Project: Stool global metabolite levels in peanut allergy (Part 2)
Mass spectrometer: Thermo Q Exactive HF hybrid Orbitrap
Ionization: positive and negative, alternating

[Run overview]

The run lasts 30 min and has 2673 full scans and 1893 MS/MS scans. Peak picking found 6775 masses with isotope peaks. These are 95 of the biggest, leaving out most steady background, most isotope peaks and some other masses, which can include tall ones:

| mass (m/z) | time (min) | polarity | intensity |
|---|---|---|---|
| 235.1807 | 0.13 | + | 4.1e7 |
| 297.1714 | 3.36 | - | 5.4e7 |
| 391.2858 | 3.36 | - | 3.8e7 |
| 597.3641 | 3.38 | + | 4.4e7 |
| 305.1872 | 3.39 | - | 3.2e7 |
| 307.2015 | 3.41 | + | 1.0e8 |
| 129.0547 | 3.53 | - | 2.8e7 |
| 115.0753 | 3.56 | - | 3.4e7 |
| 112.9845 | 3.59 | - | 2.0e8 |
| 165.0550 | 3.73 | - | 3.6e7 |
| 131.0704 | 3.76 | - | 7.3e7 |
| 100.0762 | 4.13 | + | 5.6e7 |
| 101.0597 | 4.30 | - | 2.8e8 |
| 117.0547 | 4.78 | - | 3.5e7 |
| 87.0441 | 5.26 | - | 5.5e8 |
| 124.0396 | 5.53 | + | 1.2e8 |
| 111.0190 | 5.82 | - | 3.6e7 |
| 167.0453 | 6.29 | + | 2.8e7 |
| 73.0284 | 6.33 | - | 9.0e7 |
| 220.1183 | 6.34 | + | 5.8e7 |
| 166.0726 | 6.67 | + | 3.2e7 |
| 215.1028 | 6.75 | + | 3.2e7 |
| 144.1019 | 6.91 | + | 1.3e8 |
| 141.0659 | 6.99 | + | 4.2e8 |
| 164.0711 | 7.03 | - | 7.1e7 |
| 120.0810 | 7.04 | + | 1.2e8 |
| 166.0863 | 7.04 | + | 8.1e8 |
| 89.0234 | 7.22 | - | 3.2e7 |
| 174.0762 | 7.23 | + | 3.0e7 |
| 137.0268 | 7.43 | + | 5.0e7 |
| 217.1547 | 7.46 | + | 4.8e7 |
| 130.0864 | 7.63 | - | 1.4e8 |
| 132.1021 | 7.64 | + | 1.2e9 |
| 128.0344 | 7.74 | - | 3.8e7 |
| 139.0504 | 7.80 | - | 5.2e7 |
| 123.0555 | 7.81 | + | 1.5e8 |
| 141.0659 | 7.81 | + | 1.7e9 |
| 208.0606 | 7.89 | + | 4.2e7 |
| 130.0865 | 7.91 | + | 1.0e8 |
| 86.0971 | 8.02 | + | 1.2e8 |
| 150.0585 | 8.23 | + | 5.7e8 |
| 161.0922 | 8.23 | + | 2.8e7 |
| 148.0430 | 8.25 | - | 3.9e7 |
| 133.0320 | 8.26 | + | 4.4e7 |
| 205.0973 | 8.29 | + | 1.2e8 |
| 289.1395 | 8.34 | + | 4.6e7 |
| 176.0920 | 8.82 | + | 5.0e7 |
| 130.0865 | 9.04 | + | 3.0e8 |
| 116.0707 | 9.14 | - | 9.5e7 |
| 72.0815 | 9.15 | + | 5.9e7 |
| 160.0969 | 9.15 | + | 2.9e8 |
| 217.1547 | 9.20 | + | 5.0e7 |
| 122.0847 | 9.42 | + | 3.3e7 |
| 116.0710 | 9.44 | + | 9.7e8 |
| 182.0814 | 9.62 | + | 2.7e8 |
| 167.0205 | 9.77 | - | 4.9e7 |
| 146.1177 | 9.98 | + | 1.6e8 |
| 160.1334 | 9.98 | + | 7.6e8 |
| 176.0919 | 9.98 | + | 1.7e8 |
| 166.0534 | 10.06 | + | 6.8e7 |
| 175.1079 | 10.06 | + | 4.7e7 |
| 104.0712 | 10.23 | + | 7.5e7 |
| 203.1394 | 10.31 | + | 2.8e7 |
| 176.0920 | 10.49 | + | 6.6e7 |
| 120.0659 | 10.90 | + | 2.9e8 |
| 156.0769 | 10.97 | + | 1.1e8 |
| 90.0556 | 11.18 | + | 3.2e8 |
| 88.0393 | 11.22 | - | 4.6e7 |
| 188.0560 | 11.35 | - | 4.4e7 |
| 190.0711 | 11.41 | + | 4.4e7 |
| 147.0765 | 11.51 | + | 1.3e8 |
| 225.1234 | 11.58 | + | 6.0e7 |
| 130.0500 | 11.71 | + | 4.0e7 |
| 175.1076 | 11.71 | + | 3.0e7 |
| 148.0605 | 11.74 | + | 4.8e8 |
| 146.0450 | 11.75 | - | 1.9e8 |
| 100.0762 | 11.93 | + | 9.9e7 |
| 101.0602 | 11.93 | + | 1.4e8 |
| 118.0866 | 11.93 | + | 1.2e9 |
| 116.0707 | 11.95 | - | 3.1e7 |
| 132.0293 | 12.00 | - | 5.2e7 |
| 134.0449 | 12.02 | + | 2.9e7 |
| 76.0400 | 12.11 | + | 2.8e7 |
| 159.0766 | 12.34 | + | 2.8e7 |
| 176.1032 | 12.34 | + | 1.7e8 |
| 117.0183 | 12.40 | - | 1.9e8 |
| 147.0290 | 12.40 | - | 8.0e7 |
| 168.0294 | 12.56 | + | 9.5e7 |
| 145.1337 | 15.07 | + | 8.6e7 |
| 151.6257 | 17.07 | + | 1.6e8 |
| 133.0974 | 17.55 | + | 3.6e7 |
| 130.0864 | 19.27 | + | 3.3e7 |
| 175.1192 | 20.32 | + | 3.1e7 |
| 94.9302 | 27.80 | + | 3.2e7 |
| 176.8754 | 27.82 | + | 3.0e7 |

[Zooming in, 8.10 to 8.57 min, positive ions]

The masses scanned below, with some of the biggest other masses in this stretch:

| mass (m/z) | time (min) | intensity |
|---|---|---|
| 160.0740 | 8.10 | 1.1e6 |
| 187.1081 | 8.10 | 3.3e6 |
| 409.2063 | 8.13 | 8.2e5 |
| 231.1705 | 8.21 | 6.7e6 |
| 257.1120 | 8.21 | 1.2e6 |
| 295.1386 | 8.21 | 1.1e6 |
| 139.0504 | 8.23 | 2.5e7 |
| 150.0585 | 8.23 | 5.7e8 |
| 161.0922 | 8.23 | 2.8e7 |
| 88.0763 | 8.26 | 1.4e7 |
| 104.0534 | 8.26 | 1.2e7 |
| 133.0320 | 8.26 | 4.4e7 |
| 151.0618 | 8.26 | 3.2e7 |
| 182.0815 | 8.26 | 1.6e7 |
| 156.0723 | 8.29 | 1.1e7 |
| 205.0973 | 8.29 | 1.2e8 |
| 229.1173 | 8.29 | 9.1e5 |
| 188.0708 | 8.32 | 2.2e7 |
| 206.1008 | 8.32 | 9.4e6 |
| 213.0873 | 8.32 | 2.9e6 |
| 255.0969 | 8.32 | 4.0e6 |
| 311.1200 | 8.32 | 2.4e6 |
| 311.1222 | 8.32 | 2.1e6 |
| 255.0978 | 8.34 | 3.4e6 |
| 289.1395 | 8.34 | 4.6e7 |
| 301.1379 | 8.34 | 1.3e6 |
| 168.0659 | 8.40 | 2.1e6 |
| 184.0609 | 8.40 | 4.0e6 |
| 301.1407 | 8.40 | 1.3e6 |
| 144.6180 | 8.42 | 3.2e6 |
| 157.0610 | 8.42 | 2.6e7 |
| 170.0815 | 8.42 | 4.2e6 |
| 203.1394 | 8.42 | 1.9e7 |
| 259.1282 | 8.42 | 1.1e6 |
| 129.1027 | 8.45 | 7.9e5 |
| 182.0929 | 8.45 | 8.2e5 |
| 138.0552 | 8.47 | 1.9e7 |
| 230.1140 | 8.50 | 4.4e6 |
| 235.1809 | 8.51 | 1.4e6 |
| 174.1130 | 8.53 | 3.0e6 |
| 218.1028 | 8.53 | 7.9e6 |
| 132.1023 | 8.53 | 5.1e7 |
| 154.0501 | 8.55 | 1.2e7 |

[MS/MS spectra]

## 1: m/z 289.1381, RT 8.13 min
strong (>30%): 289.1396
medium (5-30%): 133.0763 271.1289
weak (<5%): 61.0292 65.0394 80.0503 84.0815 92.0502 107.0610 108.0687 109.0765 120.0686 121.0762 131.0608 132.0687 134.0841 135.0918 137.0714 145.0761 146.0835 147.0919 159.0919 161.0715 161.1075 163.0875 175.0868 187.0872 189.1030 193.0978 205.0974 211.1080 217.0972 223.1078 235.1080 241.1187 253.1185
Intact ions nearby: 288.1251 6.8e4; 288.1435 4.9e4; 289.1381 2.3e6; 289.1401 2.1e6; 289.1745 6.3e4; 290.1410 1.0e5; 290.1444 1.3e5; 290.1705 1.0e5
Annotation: Likely formula C12H20N2O6 ([M+H]+, ion C12H21N2O6+). Class: Diazines.
Peak formulas, by exact mass: 61.0292 = C2H5O2+; 65.0394 = C5H5+; 80.0503 = C5H6N+; 84.0815 = C5H10N+; 92.0502 = C6H6N+ (C6H15NO6 lost); 107.0610 = C6H7N2+ (C6H14O6 lost); 108.0687 = C6H8N2+•; 109.0765 = C6H9N2+ (C6H12O6 lost); 121.0762 = C7H9N2+ (C5H12O6 lost); 131.0608 = C8H7N2+; 132.0687 = C8H8N2+•; 133.0763 = C8H9N2+; 134.0841 = C8H10N2+•; 135.0918 = C8H11N2+ (C4H10O6 lost); 137.0714 = C7H9N2O+ (C5H12O5 lost); 145.0761 = C9H9N2+; 147.0919 = C9H11N2+; 159.0919 = C10H11N2+; 161.0715 = C9H9N2O+; 161.1075 = C10H13N2+; 163.0875 = C9H11N2O+; 175.0868 = C10H11N2O+; 187.0872 = C11H11N2O+; 189.1030 = C11H13N2O+; 193.0978 = C10H13N2O2+; 205.0974 = C11H13N2O2+; 211.1080 = C10H15N2O3+ (C2H6O3 lost); 217.0972 = C12H13N2O2+; 223.1078 = C11H15N2O3+; 235.1080 = C12H15N2O3+ (3 H2O lost); 241.1187 = C11H17N2O4+ (CH4O2 lost); 253.1185 = C12H17N2O4+ (2 H2O lost); 271.1289 = C12H19N2O5+ (H2O lost); 289.1396 = C12H21N2O6+ precursor
Ranked candidates for C12H20N2O6 [M+H]+: 4-[6-(2,3,4-trihydroxybutyl)pyrazin-2-yl]butane-1,2,3-triol, OCC(O)C(O)Cc1cncc(CC(O)C(O)CO)n1, p=0.15; 4-[5-(2,3,4-trihydroxybutyl)pyrazin-2-yl]butane-1,2,3-triol, OCC(O)C(O)Cc1cnc(CC(O)C(O)CO)cn1 (in silico), p=0.08; OCC(O)CC(O)c1cnc(CC(O)C(O)CO)cn1, p=0.05; 1-[5-(3,4-dihydroxybutyl)pyrazin-2-yl]butane-1,2,3,4-tetrol, OCC(O)CCc1cnc(C(O)C(O)C(O)CO)cn1, p=0.04; other, p=0.68

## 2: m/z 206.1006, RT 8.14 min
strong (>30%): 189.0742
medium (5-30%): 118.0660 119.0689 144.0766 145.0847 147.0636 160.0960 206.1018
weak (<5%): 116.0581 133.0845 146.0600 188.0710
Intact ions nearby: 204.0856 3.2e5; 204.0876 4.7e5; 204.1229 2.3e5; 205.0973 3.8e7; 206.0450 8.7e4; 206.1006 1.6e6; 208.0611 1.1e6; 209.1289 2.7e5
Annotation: Probably not a sample metabolite as such: magnesium adduct ion, MgC8H17NO2Na+.

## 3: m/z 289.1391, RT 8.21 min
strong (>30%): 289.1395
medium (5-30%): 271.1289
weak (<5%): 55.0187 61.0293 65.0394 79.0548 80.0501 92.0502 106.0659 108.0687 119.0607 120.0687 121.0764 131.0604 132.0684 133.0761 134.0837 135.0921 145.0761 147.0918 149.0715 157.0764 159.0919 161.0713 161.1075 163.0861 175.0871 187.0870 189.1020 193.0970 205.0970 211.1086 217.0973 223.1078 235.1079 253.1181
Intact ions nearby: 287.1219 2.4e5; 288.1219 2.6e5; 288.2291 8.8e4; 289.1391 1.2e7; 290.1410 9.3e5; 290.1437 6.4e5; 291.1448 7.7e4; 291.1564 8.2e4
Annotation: Likely formula C12H20N2O6 ([M+H]+, ion C12H21N2O6+). Class: Diazines.
Peak formulas, by exact mass: 55.0187 = C3H3O+; 61.0293 = C2H5O2+; 65.0394 = C5H5+; 79.0548 = C6H7+; 80.0501 = C5H6N+; 92.0502 = C6H6N+ (C6H15NO6 lost); 106.0659 = C7H8N+ (C5H13NO6 lost); 119.0607 = C7H7N2+; 120.0687 = C7H8N2+•; 121.0764 = C7H9N2+ (C5H12O6 lost); 131.0604 = C8H7N2+; 132.0684 = C8H8N2+•; 133.0761 = C8H9N2+; 134.0837 = C8H10N2+•; 135.0921 = C8H11N2+ (C4H10O6 lost); 145.0761 = C9H9N2+; 147.0918 = C9H11N2+; 149.0715 = C8H9N2O+; 157.0764 = C10H9N2+; 159.0919 = C10H11N2+; 161.0713 = C9H9N2O+; 161.1075 = C10H13N2+; 163.0861 = C9H11N2O+; 175.0871 = C10H11N2O+; 187.0870 = C11H11N2O+; 189.1020 = C11H13N2O+; 193.0970 = C10H13N2O2+; 205.0970 = C11H13N2O2+; 211.1086 = C10H15N2O3+ (C2H6O3 lost); 217.0973 = C12H13N2O2+; 223.1078 = C11H15N2O3+; 235.1079 = C12H15N2O3+ (3 H2O lost); 253.1181 = C12H17N2O4+ (2 H2O lost); 271.1289 = C12H19N2O5+ (H2O lost); 289.1395 = C12H21N2O6+ precursor
Ranked candidates for C12H20N2O6 [M+H]+: 4-[6-(2,3,4-trihydroxybutyl)pyrazin-2-yl]butane-1,2,3-triol, OCC(O)C(O)Cc1cncc(CC(O)C(O)CO)n1, p=0.15; 4-[5-(2,3,4-trihydroxybutyl)pyrazin-2-yl]butane-1,2,3-triol, OCC(O)C(O)Cc1cnc(CC(O)C(O)CO)cn1 (in silico), p=0.08; OCC(O)CC(O)c1cnc(CC(O)C(O)CO)cn1, p=0.05; 1-[5-(3,4-dihydroxybutyl)pyrazin-2-yl]butane-1,2,3,4-tetrol, OCC(O)CCc1cnc(C(O)C(O)C(O)CO)cn1, p=0.04; other, p=0.68

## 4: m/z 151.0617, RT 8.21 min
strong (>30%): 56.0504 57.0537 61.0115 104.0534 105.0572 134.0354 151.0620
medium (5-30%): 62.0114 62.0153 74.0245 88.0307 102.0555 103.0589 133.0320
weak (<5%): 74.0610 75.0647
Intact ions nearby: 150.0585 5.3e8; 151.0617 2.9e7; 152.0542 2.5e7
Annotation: The ion is C5H12NO2S+. What was isolated is the M+1 isotope of that ion.

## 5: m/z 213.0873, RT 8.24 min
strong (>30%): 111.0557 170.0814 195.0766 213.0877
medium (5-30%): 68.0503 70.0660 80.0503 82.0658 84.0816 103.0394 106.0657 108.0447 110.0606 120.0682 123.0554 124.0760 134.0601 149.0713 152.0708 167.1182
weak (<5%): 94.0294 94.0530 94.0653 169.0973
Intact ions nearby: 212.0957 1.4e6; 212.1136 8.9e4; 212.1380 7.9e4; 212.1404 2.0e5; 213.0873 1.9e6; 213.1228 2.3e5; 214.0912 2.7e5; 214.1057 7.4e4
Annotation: The ion is C9H13N2O4+.
Peak formulas, by exact mass: 68.0503 = C4H6N+ (C5H7NO4 lost); 70.0660 = C4H8N+ (C5H5NO4 lost); 80.0503 = C5H6N+ (C4H7NO4 lost); 82.0658 = C5H8N+ (C4H5NO4 lost); 84.0816 = C5H10N+ (C4H3NO4 lost); 94.0294 = C5H4NO+ (C4H9NO3 lost); 94.0653 = C6H8N+ (C3H5NO4 lost); 103.0394 = C4H7O3+ (C5H6N2O lost); 106.0657 = C7H8N+ (C2H5NO4 lost); 108.0447 = C6H6NO+ (C3H7NO3 lost); 110.0606 = C6H8NO+ (C3H5NO3 lost); 111.0557 = C5H7N2O+ (C4H6O3 lost); 120.0682 = C7H8N2+•; 123.0554 = C6H7N2O+ (C3H6O3 lost); 124.0760 = C7H10NO+ (C2H3NO3 lost); 134.0601 = C8H8NO+ (CH5NO3 lost); 149.0713 = C8H9N2O+ (CH2O2 + H2O lost); 152.0708 = C8H10NO2+ (CH3NO2 lost); 169.0973 = C8H13N2O2+ (CO2 lost); 170.0814 = C8H12NO3+ (HNCO lost); 195.0766 = C9H11N2O3+ (H2O lost); 213.0877 = C9H13N2O4+ precursor

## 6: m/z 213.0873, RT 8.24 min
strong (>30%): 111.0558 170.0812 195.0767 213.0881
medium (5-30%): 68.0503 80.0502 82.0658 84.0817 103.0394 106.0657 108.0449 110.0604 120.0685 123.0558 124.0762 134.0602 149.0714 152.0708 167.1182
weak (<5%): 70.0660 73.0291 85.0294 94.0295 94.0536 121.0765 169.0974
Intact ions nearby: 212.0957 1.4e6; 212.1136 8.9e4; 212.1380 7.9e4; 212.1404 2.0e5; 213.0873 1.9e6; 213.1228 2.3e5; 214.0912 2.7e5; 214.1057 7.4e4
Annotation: The ion is C9H13N2O4+.
Peak formulas, by exact mass: 68.0503 = C4H6N+ (C5H7NO4 lost); 70.0660 = C4H8N+ (C5H5NO4 lost); 73.0291 = C3H5O2+ (C6H8N2O2 lost); 80.0502 = C5H6N+ (C4H7NO4 lost); 82.0658 = C5H8N+ (C4H5NO4 lost); 84.0817 = C5H10N+ (C4H3NO4 lost); 85.0294 = C4H5O2+ (C5H8N2O2 lost); 94.0295 = C5H4NO+ (C4H9NO3 lost); 103.0394 = C4H7O3+ (C5H6N2O lost); 106.0657 = C7H8N+ (C2H5NO4 lost); 108.0449 = C6H6NO+ (C3H7NO3 lost); 110.0604 = C6H8NO+ (C3H5NO3 lost); 111.0558 = C5H7N2O+ (C4H6O3 lost); 120.0685 = C7H8N2+•; 121.0765 = C7H9N2+ (C2H4O4 lost); 123.0558 = C6H7N2O+ (C3H6O3 lost); 124.0762 = C7H10NO+ (C2H3NO3 lost); 134.0602 = C8H8NO+ (CH5NO3 lost); 149.0714 = C8H9N2O+ (CH2O2 + H2O lost); 152.0708 = C8H10NO2+ (CH3NO2 lost); 170.0812 = C8H12NO3+ (HNCO lost); 195.0767 = C9H11N2O3+ (H2O lost); 213.0881 = C9H13N2O4+ precursor

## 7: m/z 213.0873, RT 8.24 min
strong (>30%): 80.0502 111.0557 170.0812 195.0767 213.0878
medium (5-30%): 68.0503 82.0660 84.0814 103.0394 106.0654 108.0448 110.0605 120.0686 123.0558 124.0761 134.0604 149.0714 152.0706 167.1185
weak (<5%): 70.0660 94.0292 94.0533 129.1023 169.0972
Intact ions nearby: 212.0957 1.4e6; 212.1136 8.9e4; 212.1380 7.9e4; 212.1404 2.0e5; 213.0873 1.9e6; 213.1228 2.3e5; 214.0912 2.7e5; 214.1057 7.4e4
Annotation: The ion is C9H13N2O4+.
Peak formulas, by exact mass: 68.0503 = C4H6N+ (C5H7NO4 lost); 70.0660 = C4H8N+ (C5H5NO4 lost); 80.0502 = C5H6N+ (C4H7NO4 lost); 82.0660 = C5H8N+ (C4H5NO4 lost); 84.0814 = C5H10N+ (C4H3NO4 lost); 94.0292 = C5H4NO+ (C4H9NO3 lost); 103.0394 = C4H7O3+ (C5H6N2O lost); 106.0654 = C7H8N+ (C2H5NO4 lost); 108.0448 = C6H6NO+ (C3H7NO3 lost); 110.0605 = C6H8NO+ (C3H5NO3 lost); 111.0557 = C5H7N2O+ (C4H6O3 lost); 120.0686 = C7H8N2+•; 123.0558 = C6H7N2O+ (C3H6O3 lost); 124.0761 = C7H10NO+ (C2H3NO3 lost); 134.0604 = C8H8NO+ (CH5NO3 lost); 149.0714 = C8H9N2O+ (CH2O2 + H2O lost); 152.0706 = C8H10NO2+ (CH3NO2 lost); 169.0972 = C8H13N2O2+ (CO2 lost); 170.0812 = C8H12NO3+ (HNCO lost); 195.0767 = C9H11N2O3+ (H2O lost); 213.0878 = C9H13N2O4+ precursor

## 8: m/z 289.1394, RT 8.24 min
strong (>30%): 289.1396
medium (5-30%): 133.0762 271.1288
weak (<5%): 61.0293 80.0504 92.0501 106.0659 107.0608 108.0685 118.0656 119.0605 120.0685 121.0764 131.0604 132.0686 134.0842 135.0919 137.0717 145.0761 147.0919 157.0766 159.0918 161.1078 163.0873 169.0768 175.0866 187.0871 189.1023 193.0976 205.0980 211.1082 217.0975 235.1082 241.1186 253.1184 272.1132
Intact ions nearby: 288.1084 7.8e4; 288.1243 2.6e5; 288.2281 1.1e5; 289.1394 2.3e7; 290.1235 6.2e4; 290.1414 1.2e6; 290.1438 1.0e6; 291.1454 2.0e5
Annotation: Likely formula C12H20N2O6 ([M+H]+, ion C12H21N2O6+). Class: Diazines.
Peak formulas, by exact mass: 61.0293 = C2H5O2+; 80.0504 = C5H6N+; 92.0501 = C6H6N+ (C6H15NO6 lost); 106.0659 = C7H8N+ (C5H13NO6 lost); 107.0608 = C6H7N2+ (C6H14O6 lost); 118.0656 = C8H8N+; 119.0605 = C7H7N2+; 120.0685 = C7H8N2+•; 121.0764 = C7H9N2+ (C5H12O6 lost); 131.0604 = C8H7N2+; 132.0686 = C8H8N2+•; 133.0762 = C8H9N2+; 134.0842 = C8H10N2+•; 135.0919 = C8H11N2+ (C4H10O6 lost); 137.0717 = C7H9N2O+ (C5H12O5 lost); 145.0761 = C9H9N2+; 147.0919 = C9H11N2+; 157.0766 = C10H9N2+; 159.0918 = C10H11N2+; 161.1078 = C10H13N2+; 163.0873 = C9H11N2O+; 169.0768 = C11H9N2+; 175.0866 = C10H11N2O+; 187.0871 = C11H11N2O+; 189.1023 = C11H13N2O+; 193.0976 = C10H13N2O2+; 205.0980 = C11H13N2O2+; 211.1082 = C10H15N2O3+ (C2H6O3 lost); 217.0975 = C12H13N2O2+; 235.1082 = C12H15N2O3+ (3 H2O lost); 241.1186 = C11H17N2O4+ (CH4O2 lost); 253.1184 = C12H17N2O4+ (2 H2O lost); 271.1288 = C12H19N2O5+ (H2O lost); 272.1132 = C12H18NO6+ (NH3 lost); 289.1396 = C12H21N2O6+ precursor
Ranked candidates for C12H20N2O6 [M+H]+: 4-[6-(2,3,4-trihydroxybutyl)pyrazin-2-yl]butane-1,2,3-triol, OCC(O)C(O)Cc1cncc(CC(O)C(O)CO)n1, p=0.15; 4-[5-(2,3,4-trihydroxybutyl)pyrazin-2-yl]butane-1,2,3-triol, OCC(O)C(O)Cc1cnc(CC(O)C(O)CO)cn1 (in silico), p=0.08; OCC(O)CC(O)c1cnc(CC(O)C(O)CO)cn1, p=0.05; 1-[5-(3,4-dihydroxybutyl)pyrazin-2-yl]butane-1,2,3,4-tetrol, OCC(O)CCc1cnc(C(O)C(O)C(O)CO)cn1, p=0.04; other, p=0.68

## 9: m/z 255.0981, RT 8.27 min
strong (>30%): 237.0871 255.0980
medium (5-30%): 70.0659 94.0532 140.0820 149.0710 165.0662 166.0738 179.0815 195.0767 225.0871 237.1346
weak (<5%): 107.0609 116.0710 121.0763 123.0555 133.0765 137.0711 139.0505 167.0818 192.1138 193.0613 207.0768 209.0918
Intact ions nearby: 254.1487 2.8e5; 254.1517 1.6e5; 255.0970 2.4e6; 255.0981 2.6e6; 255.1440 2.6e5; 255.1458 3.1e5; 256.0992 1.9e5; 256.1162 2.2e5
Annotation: Tentatively Nicotinamide riboside, NC(=O)c1ccc[n+](C2OC(CO)C(O)C2O)c1 (C11H15N2O5, [M]+). This spectrum alone may not be enough to confirm it. The spectrum may be mixed.
Peak formulas, by exact mass: 70.0659 = C4H8N+ (C7H7NO5 lost); 94.0532 = C5H6N2+•; 107.0609 = C6H7N2+ (C5H8O5 lost); 116.0710 = C5H10NO2+ (C6H5NO3 lost); 121.0763 = C7H9N2+ (C4H6O5 lost); 123.0555 = C6H7N2O+ (C5H8O4 lost); 133.0765 = C8H9N2+ (C3H6O5 lost); 137.0711 = C7H9N2O+ (C4H6O4 lost); 139.0505 = C6H7N2O2+ (C5H8O3 lost); 149.0710 = C8H9N2O+ (C3H6O4 lost); 165.0662 = C8H9N2O2+ (C3H6O3 lost); 166.0738 = C8H10N2O2+•; 167.0818 = C8H11N2O2+ (C3H4O3 lost); 179.0815 = C9H11N2O2+ (C2H4O3 lost); 193.0613 = C9H9N2O3+ (C2H6O2 lost); 195.0767 = C9H11N2O3+ (C2H4O2 lost); 225.0871 = C10H13N2O4+ (CH2O lost); 237.0871 = C11H13N2O4+ (H2O lost); 255.0980 = C11H15N2O5+ precursor
Ranked candidates for C11H15N2O5 [M]+: Nicotinamide riboside, NC(=O)c1ccc[n+](C2OC(CO)C(O)C2O)c1, p=0.53; other, p=0.47

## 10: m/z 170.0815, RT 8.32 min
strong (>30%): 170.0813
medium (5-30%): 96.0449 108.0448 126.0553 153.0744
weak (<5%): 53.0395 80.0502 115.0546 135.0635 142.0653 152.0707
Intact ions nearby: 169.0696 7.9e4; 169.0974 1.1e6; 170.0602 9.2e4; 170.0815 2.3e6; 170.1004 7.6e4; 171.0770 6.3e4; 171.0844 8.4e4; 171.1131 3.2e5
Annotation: The ion is C8H12NO3+.
Peak formulas, by exact mass: 53.0395 = C4H5+ (C4H7NO3 lost); 80.0502 = C5H6N+ (C3H6O3 lost); 96.0449 = C5H6NO+ (C3H6O2 lost); 108.0448 = C6H6NO+ (C2H6O2 lost); 126.0553 = C6H8NO2+ (C2H4O lost); 152.0707 = C8H10NO2+ (H2O lost); 170.0813 = C8H12NO3+ precursor

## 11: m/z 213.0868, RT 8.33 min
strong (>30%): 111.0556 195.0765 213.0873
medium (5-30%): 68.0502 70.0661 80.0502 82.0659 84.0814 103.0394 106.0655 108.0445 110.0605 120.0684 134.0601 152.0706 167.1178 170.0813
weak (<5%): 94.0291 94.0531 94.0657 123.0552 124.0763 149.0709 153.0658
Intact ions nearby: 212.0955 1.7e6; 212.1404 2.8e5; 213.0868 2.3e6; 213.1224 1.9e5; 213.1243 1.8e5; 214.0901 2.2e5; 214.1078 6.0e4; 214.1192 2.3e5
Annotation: The ion is C9H13N2O4+.
Peak formulas, by exact mass: 68.0502 = C4H6N+ (C5H7NO4 lost); 70.0661 = C4H8N+ (C5H5NO4 lost); 80.0502 = C5H6N+ (C4H7NO4 lost); 82.0659 = C5H8N+ (C4H5NO4 lost); 84.0814 = C5H10N+ (C4H3NO4 lost); 94.0291 = C5H4NO+ (C4H9NO3 lost); 94.0657 = C6H8N+ (C3H5NO4 lost); 103.0394 = C4H7O3+ (C5H6N2O lost); 106.0655 = C7H8N+ (C2H5NO4 lost); 108.0445 = C6H6NO+ (C3H7NO3 lost); 110.0605 = C6H8NO+ (C3H5NO3 lost); 111.0556 = C5H7N2O+ (C4H6O3 lost); 120.0684 = C7H8N2+•; 123.0552 = C6H7N2O+ (C3H6O3 lost); 124.0763 = C7H10NO+ (C2H3NO3 lost); 134.0601 = C8H8NO+ (CH5NO3 lost); 149.0709 = C8H9N2O+ (CH2O2 + H2O lost); 152.0706 = C8H10NO2+ (CH3NO2 lost); 153.0658 = C7H9N2O2+ (C2H4O2 lost); 170.0813 = C8H12NO3+ (HNCO lost); 195.0765 = C9H11N2O3+ (H2O lost); 213.0873 = C9H13N2O4+ precursor

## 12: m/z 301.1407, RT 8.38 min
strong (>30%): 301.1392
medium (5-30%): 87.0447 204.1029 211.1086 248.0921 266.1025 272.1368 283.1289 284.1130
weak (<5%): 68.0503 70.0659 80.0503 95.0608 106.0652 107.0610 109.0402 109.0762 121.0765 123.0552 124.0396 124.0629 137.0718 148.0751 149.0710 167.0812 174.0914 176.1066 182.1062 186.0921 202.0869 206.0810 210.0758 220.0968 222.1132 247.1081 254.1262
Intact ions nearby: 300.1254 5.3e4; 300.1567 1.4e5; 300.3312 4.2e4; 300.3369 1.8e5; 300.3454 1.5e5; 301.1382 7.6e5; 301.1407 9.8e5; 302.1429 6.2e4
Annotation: Neutral losses: NH3 to 284.1130, H2O to 283.1289, H2O + NH3 to 266.1025, C6H12O6 to 121.0765. Candidate ion formulas, none certain: C13H21N2O6+ 0.79; C14H17N6O2+ 0.20. If right, neutral C13H20N2O6, [M+H]+. Under C13H21N2O6+: fragment formulas: 284.1130 C13H18NO6+, 283.1289 C13H19N2O5+, 266.1025 C13H16NO5+, 248.0921 C13H14NO4+, 247.1081 C13H15N2O3+, 220.0968 C12H14NO3+, 211.1086 C10H15N2O3+, 210.0758 C10H12NO4+, 206.0810 C11H12NO3+, 204.1029 C12H14NO2+, 202.0869 C12H12NO2+, 167.0812 C8H11N2O2+, 149.0710 C8H9N2O+, 148.0751 C9H10NO+, 124.0396 C6H6NO2+, 121.0765 C7H9N2+, 107.0610 C6H7N2+, 95.0608 C5H7N2+, 87.0447 C4H7O2+, 80.0503 C5H6N+, 70.0659 C4H8N+, 68.0503 C4H6N+.

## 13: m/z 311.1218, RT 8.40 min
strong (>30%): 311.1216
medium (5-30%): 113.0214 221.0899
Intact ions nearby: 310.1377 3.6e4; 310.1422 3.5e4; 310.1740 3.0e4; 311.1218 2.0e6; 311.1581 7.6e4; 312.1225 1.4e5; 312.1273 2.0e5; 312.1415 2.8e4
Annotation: This mass peaks at the same time as that of scan 1, and the two masses fit one molecule, C12H20N2O6, as [M+H]+ there and [M+Na]+ here. So this ion is probably C12H20N2NaO6+.
Peak formulas, by exact mass: 113.0214 = C3H6NaO3+ (C9H14N2O3 lost); 221.0899 = C9H14N2NaO3+ (C3H6O3 lost); 311.1216 = C12H20N2NaO6+ precursor
Ranked candidates for C12H20N2O6 [M+Na]+: 4-[5-(2,3,4-trihydroxybutyl)pyrazin-2-yl]butane-1,2,3-triol, OCC(O)C(O)Cc1cnc(CC(O)C(O)CO)cn1 (in silico), p=0.12; 4-[6-(2,3,4-trihydroxybutyl)pyrazin-2-yl]butane-1,2,3-triol, OCC(O)C(O)Cc1cncc(CC(O)C(O)CO)n1, p=0.04; other, p=0.84

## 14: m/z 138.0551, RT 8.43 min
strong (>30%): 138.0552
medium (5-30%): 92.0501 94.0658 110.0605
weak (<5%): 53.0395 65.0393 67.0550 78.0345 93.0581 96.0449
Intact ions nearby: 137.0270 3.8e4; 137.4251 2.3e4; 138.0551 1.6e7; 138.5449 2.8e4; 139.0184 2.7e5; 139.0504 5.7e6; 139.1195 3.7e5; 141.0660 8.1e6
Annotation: The ion is C7H8NO2+. Class: Pyridines and derivatives.
Peak formulas, by exact mass: 53.0395 = C4H5+ (C3H3NO2 lost); 65.0393 = C5H5+ (C2H3NO2 lost); 67.0550 = C5H7+ (C2HNO2 lost); 78.0345 = C5H4N+ (C2H4O2 lost); 92.0501 = C6H6N+ (CH2O2 lost); 94.0658 = C6H8N+ (CO2 lost); 96.0449 = C5H6NO+ (C2H2O lost); 110.0605 = C6H8NO+ (CO lost); 138.0552 = C7H8NO2+ precursor

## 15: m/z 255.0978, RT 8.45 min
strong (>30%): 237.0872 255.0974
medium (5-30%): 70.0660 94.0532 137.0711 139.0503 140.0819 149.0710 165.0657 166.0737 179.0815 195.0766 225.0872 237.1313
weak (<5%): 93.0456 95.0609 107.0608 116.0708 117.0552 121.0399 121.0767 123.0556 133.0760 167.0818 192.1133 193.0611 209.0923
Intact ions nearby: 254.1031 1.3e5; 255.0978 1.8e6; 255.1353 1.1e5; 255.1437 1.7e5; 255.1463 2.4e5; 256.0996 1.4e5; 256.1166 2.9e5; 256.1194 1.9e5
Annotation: Precursor ion composition C11H15N2O5+; no structure assigned.
Peak formulas, by exact mass: 70.0660 = C4H8N+ (C7H7NO5 lost); 93.0456 = C5H5N2+ (C6H10O5 lost); 94.0532 = C5H6N2+•; 107.0608 = C6H7N2+ (C5H8O5 lost); 116.0708 = C5H10NO2+ (C6H5NO3 lost); 117.0552 = C5H9O3+ (C6H6N2O2 lost); 121.0399 = C6H5N2O+ (C5H10O4 lost); 121.0767 = C7H9N2+ (C4H6O5 lost); 123.0556 = C6H7N2O+ (C5H8O4 lost); 133.0760 = C8H9N2+ (C3H6O5 lost); 137.0711 = C7H9N2O+ (C4H6O4 lost); 139.0503 = C6H7N2O2+ (C5H8O3 lost); 149.0710 = C8H9N2O+ (C3H6O4 lost); 165.0657 = C8H9N2O2+ (C3H6O3 lost); 166.0737 = C8H10N2O2+•; 167.0818 = C8H11N2O2+ (C3H4O3 lost); 179.0815 = C9H11N2O2+ (C2H4O3 lost); 195.0766 = C9H11N2O3+ (C2H4O2 lost); 225.0872 = C10H13N2O4+ (CH2O lost); 237.0872 = C11H13N2O4+ (H2O lost); 255.0974 = C11H15N2O5+ precursor

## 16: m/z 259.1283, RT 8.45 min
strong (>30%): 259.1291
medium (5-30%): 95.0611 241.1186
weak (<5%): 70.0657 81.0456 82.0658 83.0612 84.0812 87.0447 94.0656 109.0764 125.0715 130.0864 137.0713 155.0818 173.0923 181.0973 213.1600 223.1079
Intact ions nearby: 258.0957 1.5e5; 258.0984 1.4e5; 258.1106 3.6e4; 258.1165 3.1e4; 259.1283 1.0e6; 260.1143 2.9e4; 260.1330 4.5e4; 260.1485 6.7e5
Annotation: Best ion formula, uncertain: C11H19N2O5+.
Peak formulas, by exact mass: 70.0657 = C4H8N+ (C7H11NO5 lost); 81.0456 = C4H5N2+ (C7H14O5 lost); 82.0658 = C5H8N+ (C6H11NO5 lost); 83.0612 = C4H7N2+ (C7H12O5 lost); 84.0812 = C5H10N+ (C6H9NO5 lost); 87.0447 = C4H7O2+ (C7H12N2O3 lost); 94.0656 = C6H8N+ (C5H11NO5 lost); 95.0611 = C5H7N2+ (C6H12O5 lost); 109.0764 = C6H9N2+ (C5H10O5 lost); 125.0715 = C6H9N2O+ (C5H10O4 lost); 130.0864 = C6H12NO2+ (C5H7NO3 lost); 137.0713 = C7H9N2O+ (C4H10O4 lost); 155.0818 = C7H11N2O2+ (C4H8O3 lost); 173.0923 = C7H13N2O3+ (C4H6O2 lost); 181.0973 = C9H13N2O2+ (C2H6O3 lost); 223.1079 = C11H15N2O3+ (2 H2O lost); 241.1186 = C11H17N2O4+ (H2O lost); 259.1291 = C11H19N2O5+ precursor

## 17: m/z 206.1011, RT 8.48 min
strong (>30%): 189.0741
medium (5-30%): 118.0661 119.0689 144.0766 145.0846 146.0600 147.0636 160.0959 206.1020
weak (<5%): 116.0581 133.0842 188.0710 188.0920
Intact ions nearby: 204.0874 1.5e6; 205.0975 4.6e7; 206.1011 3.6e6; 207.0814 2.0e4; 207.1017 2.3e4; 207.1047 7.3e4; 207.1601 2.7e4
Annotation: Probably not a sample metabolite as such: magnesium adduct ion, MgC8H17NO2Na+.

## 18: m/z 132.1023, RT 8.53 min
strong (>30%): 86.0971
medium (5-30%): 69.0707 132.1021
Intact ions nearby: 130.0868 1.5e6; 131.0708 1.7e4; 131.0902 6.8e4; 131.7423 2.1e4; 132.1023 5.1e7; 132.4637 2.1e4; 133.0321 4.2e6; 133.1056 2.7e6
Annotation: Tentatively Isoleucine, CCC(C)C(N)C(=O)O or a related isomer (C6H13NO2, [M+H]+). Class: Carboxylic acids and derivatives.
Peak formulas, by exact mass: 69.0707 = C5H9+ (CH5NO2 lost); 86.0971 = C5H12N+ (CH2O2 lost); 132.1021 = C6H14NO2+ precursor
Ranked candidates for C6H13NO2 [M+H]+: Isoleucine, CCC(C)C(N)C(=O)O, p=0.26; Leucine, CC(C)CC(N)C(=O)O, p=0.09; Norleucine, CCCCC(N)C(=O)O, p=0.03; other, p=0.62

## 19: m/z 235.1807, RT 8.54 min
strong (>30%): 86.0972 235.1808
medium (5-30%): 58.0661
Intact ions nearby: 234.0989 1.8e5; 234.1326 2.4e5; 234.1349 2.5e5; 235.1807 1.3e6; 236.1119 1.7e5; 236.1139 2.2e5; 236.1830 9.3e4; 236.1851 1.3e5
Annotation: Likely formula C14H22N2O ([M+H]+, ion C14H23N2O+).
Peak formulas, by exact mass: 58.0661 = C3H8N+ (C11H15NO lost); 86.0972 = C5H12N+ (C9H11NO lost); 235.1808 = C14H23N2O+ precursor

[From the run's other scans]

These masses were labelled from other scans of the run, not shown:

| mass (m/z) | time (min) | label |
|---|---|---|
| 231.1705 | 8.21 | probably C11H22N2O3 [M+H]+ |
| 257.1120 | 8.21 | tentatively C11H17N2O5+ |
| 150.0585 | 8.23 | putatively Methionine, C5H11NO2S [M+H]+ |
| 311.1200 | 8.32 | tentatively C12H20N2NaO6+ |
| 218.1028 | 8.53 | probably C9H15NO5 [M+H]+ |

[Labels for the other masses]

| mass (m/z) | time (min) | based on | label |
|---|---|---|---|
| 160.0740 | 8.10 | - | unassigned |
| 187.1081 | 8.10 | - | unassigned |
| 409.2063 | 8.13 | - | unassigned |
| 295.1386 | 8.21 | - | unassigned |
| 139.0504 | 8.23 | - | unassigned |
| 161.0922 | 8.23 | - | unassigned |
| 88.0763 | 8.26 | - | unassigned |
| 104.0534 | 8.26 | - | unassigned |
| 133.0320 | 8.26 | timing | probably [M+H-NH3]+ of the molecule that gives 150.0585 (putatively Methionine) |
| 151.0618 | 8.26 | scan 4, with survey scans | probably an isotope peak of 150.0585 |
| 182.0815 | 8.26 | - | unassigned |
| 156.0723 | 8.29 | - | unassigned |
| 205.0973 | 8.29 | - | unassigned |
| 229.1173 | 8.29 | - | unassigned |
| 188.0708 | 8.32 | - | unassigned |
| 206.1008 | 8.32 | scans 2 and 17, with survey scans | probably an isotope peak of 205.0973 |
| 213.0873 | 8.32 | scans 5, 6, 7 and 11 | C9H13N2O4+ |
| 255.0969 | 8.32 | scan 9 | tentatively Nicotinamide riboside, C11H15N2O5 [M]+ (the spectrum may be mixed) |
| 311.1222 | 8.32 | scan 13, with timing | probably [M+Na]+ of the molecule that gives 289.1395 (C12H20N2O6) |
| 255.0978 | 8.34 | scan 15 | C11H15N2O5+ |
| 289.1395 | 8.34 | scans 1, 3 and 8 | probably C12H20N2O6 [M+H]+ |
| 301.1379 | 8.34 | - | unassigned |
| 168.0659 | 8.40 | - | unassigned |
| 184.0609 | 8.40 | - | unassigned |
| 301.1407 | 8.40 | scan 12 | unassigned |
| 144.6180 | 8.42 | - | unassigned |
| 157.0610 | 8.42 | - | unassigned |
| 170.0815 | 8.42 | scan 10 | C8H12NO3+ |
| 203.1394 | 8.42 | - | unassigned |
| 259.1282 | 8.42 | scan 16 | tentatively C11H19N2O5+ |
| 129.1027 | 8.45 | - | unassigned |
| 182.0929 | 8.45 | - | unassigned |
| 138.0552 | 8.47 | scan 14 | C7H8NO2+ |
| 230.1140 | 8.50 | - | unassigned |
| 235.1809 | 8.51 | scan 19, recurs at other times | probably C14H22N2O [M+H]+ (perhaps background, or a peak's tail) |
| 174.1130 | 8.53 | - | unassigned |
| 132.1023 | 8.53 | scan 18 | tentatively Isoleucine or an isomer, C6H13NO2 [M+H]+ |
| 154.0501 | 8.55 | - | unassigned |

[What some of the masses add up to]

- At 8.23 min, 2 masses probably come from one molecule, putatively Methionine (C5H11NO2S): 150.0585 [M+H]+ and 133.0320 [M+H-NH3]+.
- At 8.34 min, 2 masses probably come from one molecule, C12H20N2O6: 289.1395 [M+H]+ and 311.1222 [M+Na]+.